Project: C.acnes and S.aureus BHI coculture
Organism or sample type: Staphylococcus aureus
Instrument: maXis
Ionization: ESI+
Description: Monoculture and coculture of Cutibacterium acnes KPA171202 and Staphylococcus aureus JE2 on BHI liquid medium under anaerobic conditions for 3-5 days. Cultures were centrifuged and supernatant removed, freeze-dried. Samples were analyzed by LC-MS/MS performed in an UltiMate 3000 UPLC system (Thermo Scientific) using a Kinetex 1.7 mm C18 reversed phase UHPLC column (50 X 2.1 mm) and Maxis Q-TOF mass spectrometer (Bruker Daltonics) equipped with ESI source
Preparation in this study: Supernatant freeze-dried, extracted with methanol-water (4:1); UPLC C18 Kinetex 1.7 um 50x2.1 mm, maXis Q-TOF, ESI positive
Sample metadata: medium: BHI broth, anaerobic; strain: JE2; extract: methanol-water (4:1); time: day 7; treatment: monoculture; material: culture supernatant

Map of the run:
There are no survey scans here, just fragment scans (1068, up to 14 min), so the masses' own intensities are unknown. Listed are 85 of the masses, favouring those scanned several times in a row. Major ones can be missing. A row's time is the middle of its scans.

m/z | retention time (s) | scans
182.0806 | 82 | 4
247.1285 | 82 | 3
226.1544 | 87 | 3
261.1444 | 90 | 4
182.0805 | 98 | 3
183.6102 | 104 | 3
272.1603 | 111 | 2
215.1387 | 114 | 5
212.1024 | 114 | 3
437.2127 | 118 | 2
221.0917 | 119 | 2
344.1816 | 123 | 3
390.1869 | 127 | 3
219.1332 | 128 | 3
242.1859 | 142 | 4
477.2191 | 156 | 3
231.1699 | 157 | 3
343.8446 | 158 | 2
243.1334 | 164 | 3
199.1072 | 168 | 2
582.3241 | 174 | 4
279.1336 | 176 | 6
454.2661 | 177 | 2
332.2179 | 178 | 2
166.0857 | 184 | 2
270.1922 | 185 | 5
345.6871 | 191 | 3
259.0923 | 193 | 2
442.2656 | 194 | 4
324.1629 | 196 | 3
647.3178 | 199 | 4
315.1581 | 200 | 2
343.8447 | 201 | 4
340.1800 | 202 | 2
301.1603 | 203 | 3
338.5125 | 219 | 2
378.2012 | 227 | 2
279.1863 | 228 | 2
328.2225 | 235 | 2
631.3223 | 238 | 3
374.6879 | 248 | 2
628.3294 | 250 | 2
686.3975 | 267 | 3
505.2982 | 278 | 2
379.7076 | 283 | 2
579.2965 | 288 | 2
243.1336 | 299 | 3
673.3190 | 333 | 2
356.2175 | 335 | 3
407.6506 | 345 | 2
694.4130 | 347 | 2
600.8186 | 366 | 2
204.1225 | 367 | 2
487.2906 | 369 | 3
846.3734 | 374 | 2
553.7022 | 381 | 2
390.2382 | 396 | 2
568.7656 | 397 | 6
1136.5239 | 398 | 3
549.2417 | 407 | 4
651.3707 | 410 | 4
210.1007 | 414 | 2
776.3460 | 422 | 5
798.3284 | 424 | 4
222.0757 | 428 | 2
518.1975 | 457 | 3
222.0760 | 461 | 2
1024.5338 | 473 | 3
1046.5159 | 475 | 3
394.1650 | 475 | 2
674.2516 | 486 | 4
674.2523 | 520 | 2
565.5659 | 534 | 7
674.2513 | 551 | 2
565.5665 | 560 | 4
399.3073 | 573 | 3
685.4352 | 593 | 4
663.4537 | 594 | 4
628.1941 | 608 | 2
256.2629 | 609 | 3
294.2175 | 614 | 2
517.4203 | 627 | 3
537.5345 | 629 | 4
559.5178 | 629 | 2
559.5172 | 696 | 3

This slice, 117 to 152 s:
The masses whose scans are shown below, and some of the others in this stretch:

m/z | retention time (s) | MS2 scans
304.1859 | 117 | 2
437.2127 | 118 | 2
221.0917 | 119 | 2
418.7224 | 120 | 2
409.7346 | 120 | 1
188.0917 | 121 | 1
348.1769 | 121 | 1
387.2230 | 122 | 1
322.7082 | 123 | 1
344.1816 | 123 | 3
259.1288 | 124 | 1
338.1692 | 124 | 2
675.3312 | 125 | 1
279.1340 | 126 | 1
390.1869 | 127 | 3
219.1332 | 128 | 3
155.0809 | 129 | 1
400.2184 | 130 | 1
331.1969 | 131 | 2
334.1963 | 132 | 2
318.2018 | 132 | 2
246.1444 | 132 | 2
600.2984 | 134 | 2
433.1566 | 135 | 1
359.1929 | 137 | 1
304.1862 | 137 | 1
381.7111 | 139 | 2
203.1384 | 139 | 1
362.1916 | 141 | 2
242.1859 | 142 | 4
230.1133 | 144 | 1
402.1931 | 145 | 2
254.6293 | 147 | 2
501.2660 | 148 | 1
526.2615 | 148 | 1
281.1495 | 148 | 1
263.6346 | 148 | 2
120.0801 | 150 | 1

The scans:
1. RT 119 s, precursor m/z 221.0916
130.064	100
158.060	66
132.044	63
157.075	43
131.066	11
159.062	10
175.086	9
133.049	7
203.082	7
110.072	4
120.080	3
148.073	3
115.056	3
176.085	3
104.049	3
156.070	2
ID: Ion C11H13N2O3+, likely [M+H]+ of C11H12N2O3; structure open.
Possible structures for C11H12N2O3 [M+H]+ (probability):
  Oxindolylalanine, NC(CC1C(=O)Nc2ccccc21)C(=O)O 0.39
  2-amino-3-(3-hydroxyindol-3-yl)propanoic acid, NC(CC1(O)C=Nc2ccccc21)C(=O)O 0.05
  2-(3-amino-2-oxo-3,4-dihydro-1H-quinolin-4-yl)acetic acid, NC1C(=O)Nc2ccccc2C1CC(=O)O 0.04
  NC1CC2(O)C(O)c3ccccc3N2C1=O (in silico) 0.03
  something else 0.49
Peaks:
  m/z 130.064 C9H8N+ loss of C2H5NO3
  m/z 132.044 C8H6NO+ loss of C3H7NO2
  m/z 157.075 C10H9N2+ loss of CH2O2 + H2O
  m/z 158.060 C10H8NO+ loss of CH5NO2
  m/z 175.086 C10H11N2O+ loss of CH2O2

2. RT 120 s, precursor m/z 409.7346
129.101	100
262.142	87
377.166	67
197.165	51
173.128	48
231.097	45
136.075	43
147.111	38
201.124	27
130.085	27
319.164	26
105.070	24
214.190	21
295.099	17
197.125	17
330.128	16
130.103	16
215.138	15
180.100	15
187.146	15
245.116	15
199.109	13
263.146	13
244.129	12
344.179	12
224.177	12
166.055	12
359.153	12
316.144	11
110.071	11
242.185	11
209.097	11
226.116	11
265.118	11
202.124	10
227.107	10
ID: Small ions: 173.128 C8H17N2O2+, 110.071 C5H8N3+, 105.070 C8H9+.

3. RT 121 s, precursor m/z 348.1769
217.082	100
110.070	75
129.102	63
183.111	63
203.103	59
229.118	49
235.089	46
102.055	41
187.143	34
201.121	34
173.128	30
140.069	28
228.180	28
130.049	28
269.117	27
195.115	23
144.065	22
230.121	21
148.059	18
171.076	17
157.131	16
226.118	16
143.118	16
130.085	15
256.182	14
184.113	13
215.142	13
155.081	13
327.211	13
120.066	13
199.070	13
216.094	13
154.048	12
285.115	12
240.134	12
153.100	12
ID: Ion C14H26N3O7+, likely [M+H]+ of C14H25N3O7; structure open.
Peaks:
  m/z 102.055 C4H8NO2+
  m/z 110.070 C5H8N3+
  m/z 120.066 C4H10NO3+
  m/z 129.102 C6H13N2O+
  m/z 130.049 C5H8NO3+
  m/z 130.085 C6H12NO2+
  m/z 140.069 C7H10NO2+
  m/z 144.065 C6H10NO3+
  m/z 148.059 C5H10NO4+
  m/z 154.048 C7H8NO3+ loss of C7H18N2O4
  m/z 155.081 C7H11N2O2+ loss of C7H15NO5
  m/z 171.076 C7H11N2O3+ loss of C7H15NO4
  m/z 173.128 C8H17N2O2+ loss of C6H9NO5
  m/z 187.143 C9H19N2O2+ loss of C5H7NO5
  m/z 199.070 C8H11N2O4+ loss of C6H15NO3
  m/z 203.103 C8H15N2O4+ loss of C6H11NO3
  m/z 217.082 C8H13N2O5+ loss of C6H13NO2
  m/z 226.118 C10H16N3O3+ loss of C4H10O4
  m/z 229.118 C10H17N2O4+ loss of C4H9NO3
  m/z 240.134 C11H18N3O3+ loss of C3H8O4

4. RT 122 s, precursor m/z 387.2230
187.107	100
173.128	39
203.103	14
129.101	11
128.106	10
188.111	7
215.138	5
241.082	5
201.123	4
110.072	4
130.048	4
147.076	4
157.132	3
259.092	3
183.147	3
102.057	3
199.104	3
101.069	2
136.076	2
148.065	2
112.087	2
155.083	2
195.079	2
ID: Ion C17H31N4O6+, likely [M+H]+ of C17H30N4O6; structure open.
Possible structures for C17H30N4O6 [M+H]+ (probability):
  CCC(C)C(NC(=O)C(N)CO)C(=O)N1CCCC1C(=O)NC(C)C(=O)O (in silico) 0.08
  CC(C)CC(NC(=O)C(N)CO)C(=O)N1CCCC1C(=O)NC(C)C(=O)O (in silico) 0.07
  CC(NC(=O)C1CCCN1C(=O)C(NC(=O)C(N)C(C)O)C(C)C)C(=O)O (in silico) 0.03
  something else 0.82
Peaks:
  m/z 128.106 C7H14NO+
  m/z 129.101 C6H13N2O+
  m/z 173.128 C8H17N2O2+
  m/z 187.107 C8H15N2O3+
  m/z 201.123 C9H17N2O3+ loss of C8H14N2O3
  m/z 203.103 C8H15N2O4+ loss of C9H16N2O2
  m/z 215.138 C10H19N2O3+ loss of C7H12N2O3

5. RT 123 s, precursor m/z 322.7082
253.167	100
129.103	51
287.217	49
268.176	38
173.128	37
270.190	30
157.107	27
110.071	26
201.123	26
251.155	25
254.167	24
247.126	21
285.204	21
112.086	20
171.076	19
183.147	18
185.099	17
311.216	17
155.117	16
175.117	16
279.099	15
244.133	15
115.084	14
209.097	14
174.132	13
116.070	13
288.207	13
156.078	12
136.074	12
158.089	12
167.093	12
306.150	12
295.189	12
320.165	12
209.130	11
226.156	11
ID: Small ions: 116.070 C5H10NO2+, 112.086 C5H10N3+.

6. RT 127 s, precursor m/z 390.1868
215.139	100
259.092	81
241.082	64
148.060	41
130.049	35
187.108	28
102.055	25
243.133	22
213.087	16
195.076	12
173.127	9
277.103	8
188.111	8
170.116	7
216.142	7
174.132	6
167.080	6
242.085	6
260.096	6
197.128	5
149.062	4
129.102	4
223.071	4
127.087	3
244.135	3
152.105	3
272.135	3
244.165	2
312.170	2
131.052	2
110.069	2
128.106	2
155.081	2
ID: Ion C16H28N3O8+, likely [M+H]+ of C16H27N3O8; structure open.
Possible structures for C16H27N3O8 [M+H]+ (probability):
  Ile-Glu-Glu, CCC(C)C(N)C(=O)NC(CCC(=O)O)C(=O)NC(CCC(=O)O)C(=O)O 0.08
  Leu-Glu-Glu, CC(C)CC(N)C(=O)NC(CCC(=O)O)C(=O)NC(CCC(=O)O)C(=O)O 0.08
  something else 0.84
Peaks:
  m/z 102.055 C4H8NO2+
  m/z 130.049 C5H8NO3+
  m/z 148.060 C5H10NO4+
  m/z 167.080 C8H11N2O2+
  m/z 170.116 C9H16NO2+
  m/z 173.127 C8H17N2O2+
  m/z 187.108 C8H15N2O3+
  m/z 195.076 C9H11N2O3+ loss of C7H17NO5
  m/z 197.128 C10H17N2O2+ loss of C6H11NO6
  m/z 213.087 C9H13N2O4+ loss of C7H15NO4
  m/z 215.139 C10H19N2O3+ loss of C6H9NO5
  m/z 241.082 C10H13N2O5+ loss of C6H15NO3
  m/z 243.133 C11H19N2O4+ loss of C5H9NO4
  m/z 277.103 C10H17N2O7+ loss of C6H11NO

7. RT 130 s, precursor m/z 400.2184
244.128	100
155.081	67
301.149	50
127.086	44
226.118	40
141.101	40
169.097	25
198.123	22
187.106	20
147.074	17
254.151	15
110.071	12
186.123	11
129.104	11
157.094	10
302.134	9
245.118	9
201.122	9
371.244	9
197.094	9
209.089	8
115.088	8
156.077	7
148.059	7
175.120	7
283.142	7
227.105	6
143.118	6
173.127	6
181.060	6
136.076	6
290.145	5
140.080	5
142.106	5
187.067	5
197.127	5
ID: Ion C17H30N5O6+, likely [M+H]+ of C17H29N5O6; structure open. Likely class: Polypeptides.
Possible structures for C17H29N5O6 [M+H]+ (probability):
  CC(NC(=O)C1CCCN1C(=O)CNC(=O)C(N)C(C)C)C(=O)NCC(=O)O (in silico) 0.23
  something else 0.77
Peaks:
  m/z 110.071 C5H8N3+
  m/z 127.086 C6H11N2O+
  m/z 140.080 C6H10N3O+
  m/z 141.101 C7H13N2O+
  m/z 143.118 C7H15N2O+
  m/z 155.081 C7H11N2O2+
  m/z 169.097 C8H13N2O2+
  m/z 173.127 C8H17N2O2+
  m/z 181.060 C8H9N2O3+
  m/z 186.123 C8H16N3O2+
  m/z 187.106 C8H15N2O3+
  m/z 197.127 C10H17N2O2+
  m/z 198.123 C9H16N3O2+
  m/z 201.122 C9H17N2O3+ loss of C8H13N3O3
  m/z 226.118 C10H16N3O3+ loss of C7H14N2O3
  m/z 244.128 C10H18N3O4+ loss of C7H12N2O2
  m/z 290.145 C10H20N5O5+ loss of C7H10O
  m/z 301.149 C12H21N4O5+ loss of C5H9NO
  m/z 302.134 C12H20N3O6+ loss of C5H10N2

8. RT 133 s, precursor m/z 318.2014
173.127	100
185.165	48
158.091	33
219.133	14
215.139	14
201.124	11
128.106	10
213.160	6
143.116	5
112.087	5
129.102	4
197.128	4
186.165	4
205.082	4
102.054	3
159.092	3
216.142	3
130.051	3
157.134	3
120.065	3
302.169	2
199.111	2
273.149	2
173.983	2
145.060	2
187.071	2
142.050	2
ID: Ion C14H28N3O5+, likely [M+H]+ of C14H27N3O5; structure open.
Peaks:
  m/z 112.087 C5H10N3+
  m/z 128.106 C7H14NO+ loss of C7H14N2O4
  m/z 129.102 C6H13N2O+ loss of C8H15NO4
  m/z 158.091 C6H12N3O2+ loss of C8H16O3
  m/z 173.127 C8H17N2O2+ loss of C6H11NO3
  m/z 185.165 C10H21N2O+ loss of C4H7NO4
  m/z 213.160 C11H21N2O2+ loss of C3H7NO3
  m/z 215.139 C10H19N2O3+ loss of C4H9NO2
  m/z 219.133 C9H19N2O4+ loss of C5H9NO

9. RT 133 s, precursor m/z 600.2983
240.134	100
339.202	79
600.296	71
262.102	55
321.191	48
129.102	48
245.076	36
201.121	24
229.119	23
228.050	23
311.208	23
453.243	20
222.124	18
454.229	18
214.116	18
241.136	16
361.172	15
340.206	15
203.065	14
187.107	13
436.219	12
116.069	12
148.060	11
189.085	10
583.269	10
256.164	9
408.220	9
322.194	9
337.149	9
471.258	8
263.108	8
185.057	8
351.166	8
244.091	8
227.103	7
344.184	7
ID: Ion C25H42N7O10+, likely [M+H]+ of C25H41N7O10; structure open.
Possible structures for C25H41N7O10 [M+H]+ (probability):
  CC(C)C(NC(=O)C(CCCCN)NC(=O)C1CCC(=O)N1)C(=O)NC(CC(N)=O)C(=O)NC(CCC(=O)O)C(=O)O (in silico) 0.15
  something else 0.85
Peaks:
  m/z 116.069 C5H10NO2+
  m/z 129.102 C6H13N2O+
  m/z 187.107 C8H15N2O3+
  m/z 203.065 C7H11N2O5+
  m/z 214.116 C7H14N6O2+•
  m/z 222.124 C13H18O3+•
  m/z 227.103 C11H11N6+
  m/z 229.119 C11H13N6+
  m/z 240.134 C11H18N3O3+
  m/z 244.091 C9H14N3O5+
  m/z 256.164 C12H22N3O3+
  m/z 262.102 C9H16N3O6+
  m/z 321.191 C16H25N4O3+
  m/z 339.202 C16H27N4O4+
  m/z 344.184 C20H26NO4+
  m/z 583.269 C25H39N6O10+ loss of NH3
  m/z 600.296 precursor

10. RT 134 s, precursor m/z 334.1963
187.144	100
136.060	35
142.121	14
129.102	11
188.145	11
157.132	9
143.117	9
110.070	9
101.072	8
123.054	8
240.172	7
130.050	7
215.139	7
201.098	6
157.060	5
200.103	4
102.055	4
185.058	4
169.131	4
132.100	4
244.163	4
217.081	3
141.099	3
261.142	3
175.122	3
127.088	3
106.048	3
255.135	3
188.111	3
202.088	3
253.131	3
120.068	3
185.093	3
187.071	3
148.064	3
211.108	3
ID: Ion C14H28N3O6+, likely [M+H]+ of C14H27N3O6; structure open.
Peaks:
  m/z 102.055 C4H8NO2+
  m/z 110.070 C5H8N3+
  m/z 123.054 C6H7N2O+
  m/z 129.102 C6H13N2O+
  m/z 130.050 C5H8NO3+
  m/z 136.060 C4H10NO4+ loss of C10H18N2O2
  m/z 143.117 C7H15N2O+ loss of C7H13NO5
  m/z 157.060 C6H9N2O3+ loss of C8H19NO3
  m/z 157.132 C8H17N2O+ loss of C6H11NO5
  m/z 187.144 C9H19N2O2+ loss of C5H9NO4
  m/z 200.103 C8H14N3O3+ loss of C6H14O3
  m/z 215.139 C10H19N2O3+ loss of C4H9NO3

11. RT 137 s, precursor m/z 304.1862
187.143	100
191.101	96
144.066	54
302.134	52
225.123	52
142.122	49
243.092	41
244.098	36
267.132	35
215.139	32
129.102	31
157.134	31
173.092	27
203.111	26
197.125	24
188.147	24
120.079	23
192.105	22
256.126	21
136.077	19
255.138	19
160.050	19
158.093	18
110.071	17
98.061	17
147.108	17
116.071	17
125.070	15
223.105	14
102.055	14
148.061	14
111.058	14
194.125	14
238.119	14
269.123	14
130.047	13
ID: Ion C13H26N3O5+, likely [M+H]+ of C13H25N3O5; structure open.
Peaks:
  m/z 98.061 C5H8NO+
  m/z 102.055 C4H8NO2+
  m/z 110.071 C5H8N3+ loss of C8H18O5
  m/z 116.071 C5H10NO2+ loss of C8H16N2O3
  m/z 125.070 C6H9N2O+ loss of C7H17NO4
  m/z 129.102 C6H13N2O+ loss of C7H13NO4
  m/z 142.122 C8H16NO+ loss of C5H10N2O4
  m/z 144.066 C6H10NO3+ loss of C7H16N2O2
  m/z 160.050 C8H6N3O+
  m/z 173.092 C7H13N2O3+ loss of C6H13NO2
  m/z 187.143 C9H19N2O2+ loss of C4H7NO3
  m/z 191.101 C7H15N2O4+ loss of C6H11NO
  m/z 225.123 C11H17N2O3+

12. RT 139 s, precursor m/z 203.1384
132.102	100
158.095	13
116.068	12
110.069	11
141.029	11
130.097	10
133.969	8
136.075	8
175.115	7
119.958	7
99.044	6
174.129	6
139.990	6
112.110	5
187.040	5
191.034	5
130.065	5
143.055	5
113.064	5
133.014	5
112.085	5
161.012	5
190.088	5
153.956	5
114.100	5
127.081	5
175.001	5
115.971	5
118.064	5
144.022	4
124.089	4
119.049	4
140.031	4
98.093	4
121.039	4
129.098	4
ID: Ion C9H19N2O3+, likely [M+H]+ of C9H18N2O3; structure open.
Peaks:
  m/z 99.044 C5H7O2+ loss of C4H12N2O
  m/z 118.064 C8H8N+
  m/z 132.102 C6H14NO2+ loss of C3H5NO
  m/z 136.075 C8H10NO+

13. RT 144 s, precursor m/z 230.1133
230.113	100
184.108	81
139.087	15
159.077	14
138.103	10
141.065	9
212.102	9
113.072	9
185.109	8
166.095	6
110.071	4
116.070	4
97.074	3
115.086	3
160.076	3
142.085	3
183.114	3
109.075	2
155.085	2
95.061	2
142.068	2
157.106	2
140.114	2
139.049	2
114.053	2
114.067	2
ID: Ion C9H16N3O4+, likely [M+H]+ of C9H15N3O4; structure open.
Peaks:
  m/z 110.071 C5H8N3+ loss of C4H8O4
  m/z 115.086 C5H11N2O+ loss of C4H5NO3
  m/z 116.070 C5H10NO2+ loss of C4H6N2O2
  m/z 138.103 C7H12N3+ loss of C2H4O4
  m/z 139.087 C7H11N2O+ loss of C2H5NO3
  m/z 141.065 C6H9N2O2+ loss of C3H7NO2
  m/z 184.108 C8H14N3O2+ loss of CH2O2
  m/z 212.102 C9H14N3O3+ loss of H2O
  m/z 230.113 precursor

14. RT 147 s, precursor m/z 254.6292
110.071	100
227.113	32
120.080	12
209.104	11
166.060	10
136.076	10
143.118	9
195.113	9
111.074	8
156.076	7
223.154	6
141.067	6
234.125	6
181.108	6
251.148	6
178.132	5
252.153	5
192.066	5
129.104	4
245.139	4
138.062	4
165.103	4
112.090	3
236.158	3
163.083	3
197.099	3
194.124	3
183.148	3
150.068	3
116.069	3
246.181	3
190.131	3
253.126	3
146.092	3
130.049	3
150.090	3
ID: Unassigned.

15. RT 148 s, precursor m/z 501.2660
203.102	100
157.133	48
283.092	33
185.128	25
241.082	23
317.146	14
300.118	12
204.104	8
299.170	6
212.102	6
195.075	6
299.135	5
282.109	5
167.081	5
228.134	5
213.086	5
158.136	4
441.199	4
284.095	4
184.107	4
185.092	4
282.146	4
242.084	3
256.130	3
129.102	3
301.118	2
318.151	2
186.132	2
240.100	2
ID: Ion C21H37N6O8+, likely [M+H]+ of C21H36N6O8; structure open.
Possible structures for C21H36N6O8 [M+H]+ (probability):
  CC(C)CC(NC(=O)C(C)N)C(=O)NC(CC(N)=O)C(=O)N1CCCC1C(=O)NC(CO)C(=O)O (in silico) 0.07
  CCC(C)C(NC(=O)C(C)N)C(=O)NC(CC(N)=O)C(=O)N1CCCC1C(=O)NC(CO)C(=O)O (in silico) 0.04
  something else 0.89
Peaks:
  m/z 157.133 C8H17N2O+
  m/z 167.081 C8H11N2O2+
  m/z 184.107 C8H14N3O2+
  m/z 185.128 C9H17N2O2+
  m/z 195.075 C9H11N2O3+
  m/z 212.102 C9H14N3O3+
  m/z 213.086 C9H13N2O4+
  m/z 283.092 C12H15N2O6+
  m/z 300.118 C12H18N3O6+
  m/z 317.146 C14H23NO7+•

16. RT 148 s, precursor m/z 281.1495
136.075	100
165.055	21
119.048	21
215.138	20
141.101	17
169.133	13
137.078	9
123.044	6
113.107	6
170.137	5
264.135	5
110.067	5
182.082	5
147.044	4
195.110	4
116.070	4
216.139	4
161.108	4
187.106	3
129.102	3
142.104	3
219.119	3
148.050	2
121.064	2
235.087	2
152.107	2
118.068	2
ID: Ion C14H21N2O4+, likely [M+H]+ of C14H20N2O4; structure open.
Possible structures for C14H20N2O4 [M+H]+ (probability):
  Val-Tyr, CC(C)C(N)C(=O)NC(Cc1ccc(O)cc1)C(=O)O 0.06
  2-(5-aminopentanoylamino)-3-(4-hydroxyphenyl)propanoic acid, NCCCCC(=O)NC(Cc1ccc(O)cc1)C(=O)O 0.06
  Tyrosyl-Valine, CC(C)C(NC(=O)C(N)Cc1ccc(O)cc1)C(=O)O 0.04
  something else 0.84
Peaks:
  m/z 113.107 C6H13N2+ loss of C8H8O4
  m/z 119.048 C8H7O+ loss of C6H14N2O3
  m/z 123.044 C7H7O2+ loss of C7H14N2O2
  m/z 136.075 C8H10NO+ loss of C6H11NO3
  m/z 141.101 C7H13N2O+ loss of C7H8O3
  m/z 147.044 C9H7O2+ loss of C5H14N2O2
  m/z 165.055 C9H9O3+ loss of C5H12N2O
  m/z 169.133 C9H17N2O+ loss of C5H4O3
  m/z 215.138 C10H19N2O3+ loss of C4H2O

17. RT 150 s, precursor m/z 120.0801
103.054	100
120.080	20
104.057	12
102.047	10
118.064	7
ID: Ion formula C8H10N+; adduct and structure open.
Peaks:
  m/z 103.054 C8H7+ loss of NH3
  m/z 120.080 precursor

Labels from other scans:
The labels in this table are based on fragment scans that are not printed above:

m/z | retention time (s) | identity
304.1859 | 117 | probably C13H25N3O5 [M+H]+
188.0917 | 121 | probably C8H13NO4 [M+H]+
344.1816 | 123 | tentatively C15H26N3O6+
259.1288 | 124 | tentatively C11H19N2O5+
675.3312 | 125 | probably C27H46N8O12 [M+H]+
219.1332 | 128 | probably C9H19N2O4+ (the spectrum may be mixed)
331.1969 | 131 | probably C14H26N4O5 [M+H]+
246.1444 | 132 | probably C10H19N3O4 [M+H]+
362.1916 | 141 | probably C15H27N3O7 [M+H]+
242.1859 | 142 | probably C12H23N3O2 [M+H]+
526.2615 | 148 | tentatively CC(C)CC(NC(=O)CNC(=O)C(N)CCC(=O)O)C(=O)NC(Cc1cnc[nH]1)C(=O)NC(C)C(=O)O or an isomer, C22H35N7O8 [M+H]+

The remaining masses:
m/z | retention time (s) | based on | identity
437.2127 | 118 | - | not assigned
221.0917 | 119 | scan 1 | probably C11H12N2O3 [M+H]+
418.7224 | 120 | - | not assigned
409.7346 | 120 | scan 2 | not assigned
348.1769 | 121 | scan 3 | probably C14H25N3O7 [M+H]+
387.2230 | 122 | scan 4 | probably C17H30N4O6 [M+H]+
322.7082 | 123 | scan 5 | not assigned
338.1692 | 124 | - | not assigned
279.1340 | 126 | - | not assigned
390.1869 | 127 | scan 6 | probably C16H27N3O8 [M+H]+
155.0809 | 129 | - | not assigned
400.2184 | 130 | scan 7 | probably C17H29N5O6 [M+H]+
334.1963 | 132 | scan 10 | probably C14H27N3O6 [M+H]+
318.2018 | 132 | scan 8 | probably C14H27N3O5 [M+H]+
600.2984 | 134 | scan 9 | probably C25H41N7O10 [M+H]+
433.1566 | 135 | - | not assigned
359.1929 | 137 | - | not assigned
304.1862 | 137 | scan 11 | probably C13H25N3O5 [M+H]+
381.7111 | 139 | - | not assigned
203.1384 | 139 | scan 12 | probably C9H18N2O3 [M+H]+
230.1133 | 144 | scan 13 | probably C9H15N3O4 [M+H]+
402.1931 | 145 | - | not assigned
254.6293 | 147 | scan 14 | not assigned
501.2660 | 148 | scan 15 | probably C21H36N6O8 [M+H]+
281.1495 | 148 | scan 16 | probably C14H20N2O4 [M+H]+
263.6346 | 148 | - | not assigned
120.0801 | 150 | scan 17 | C8H10N+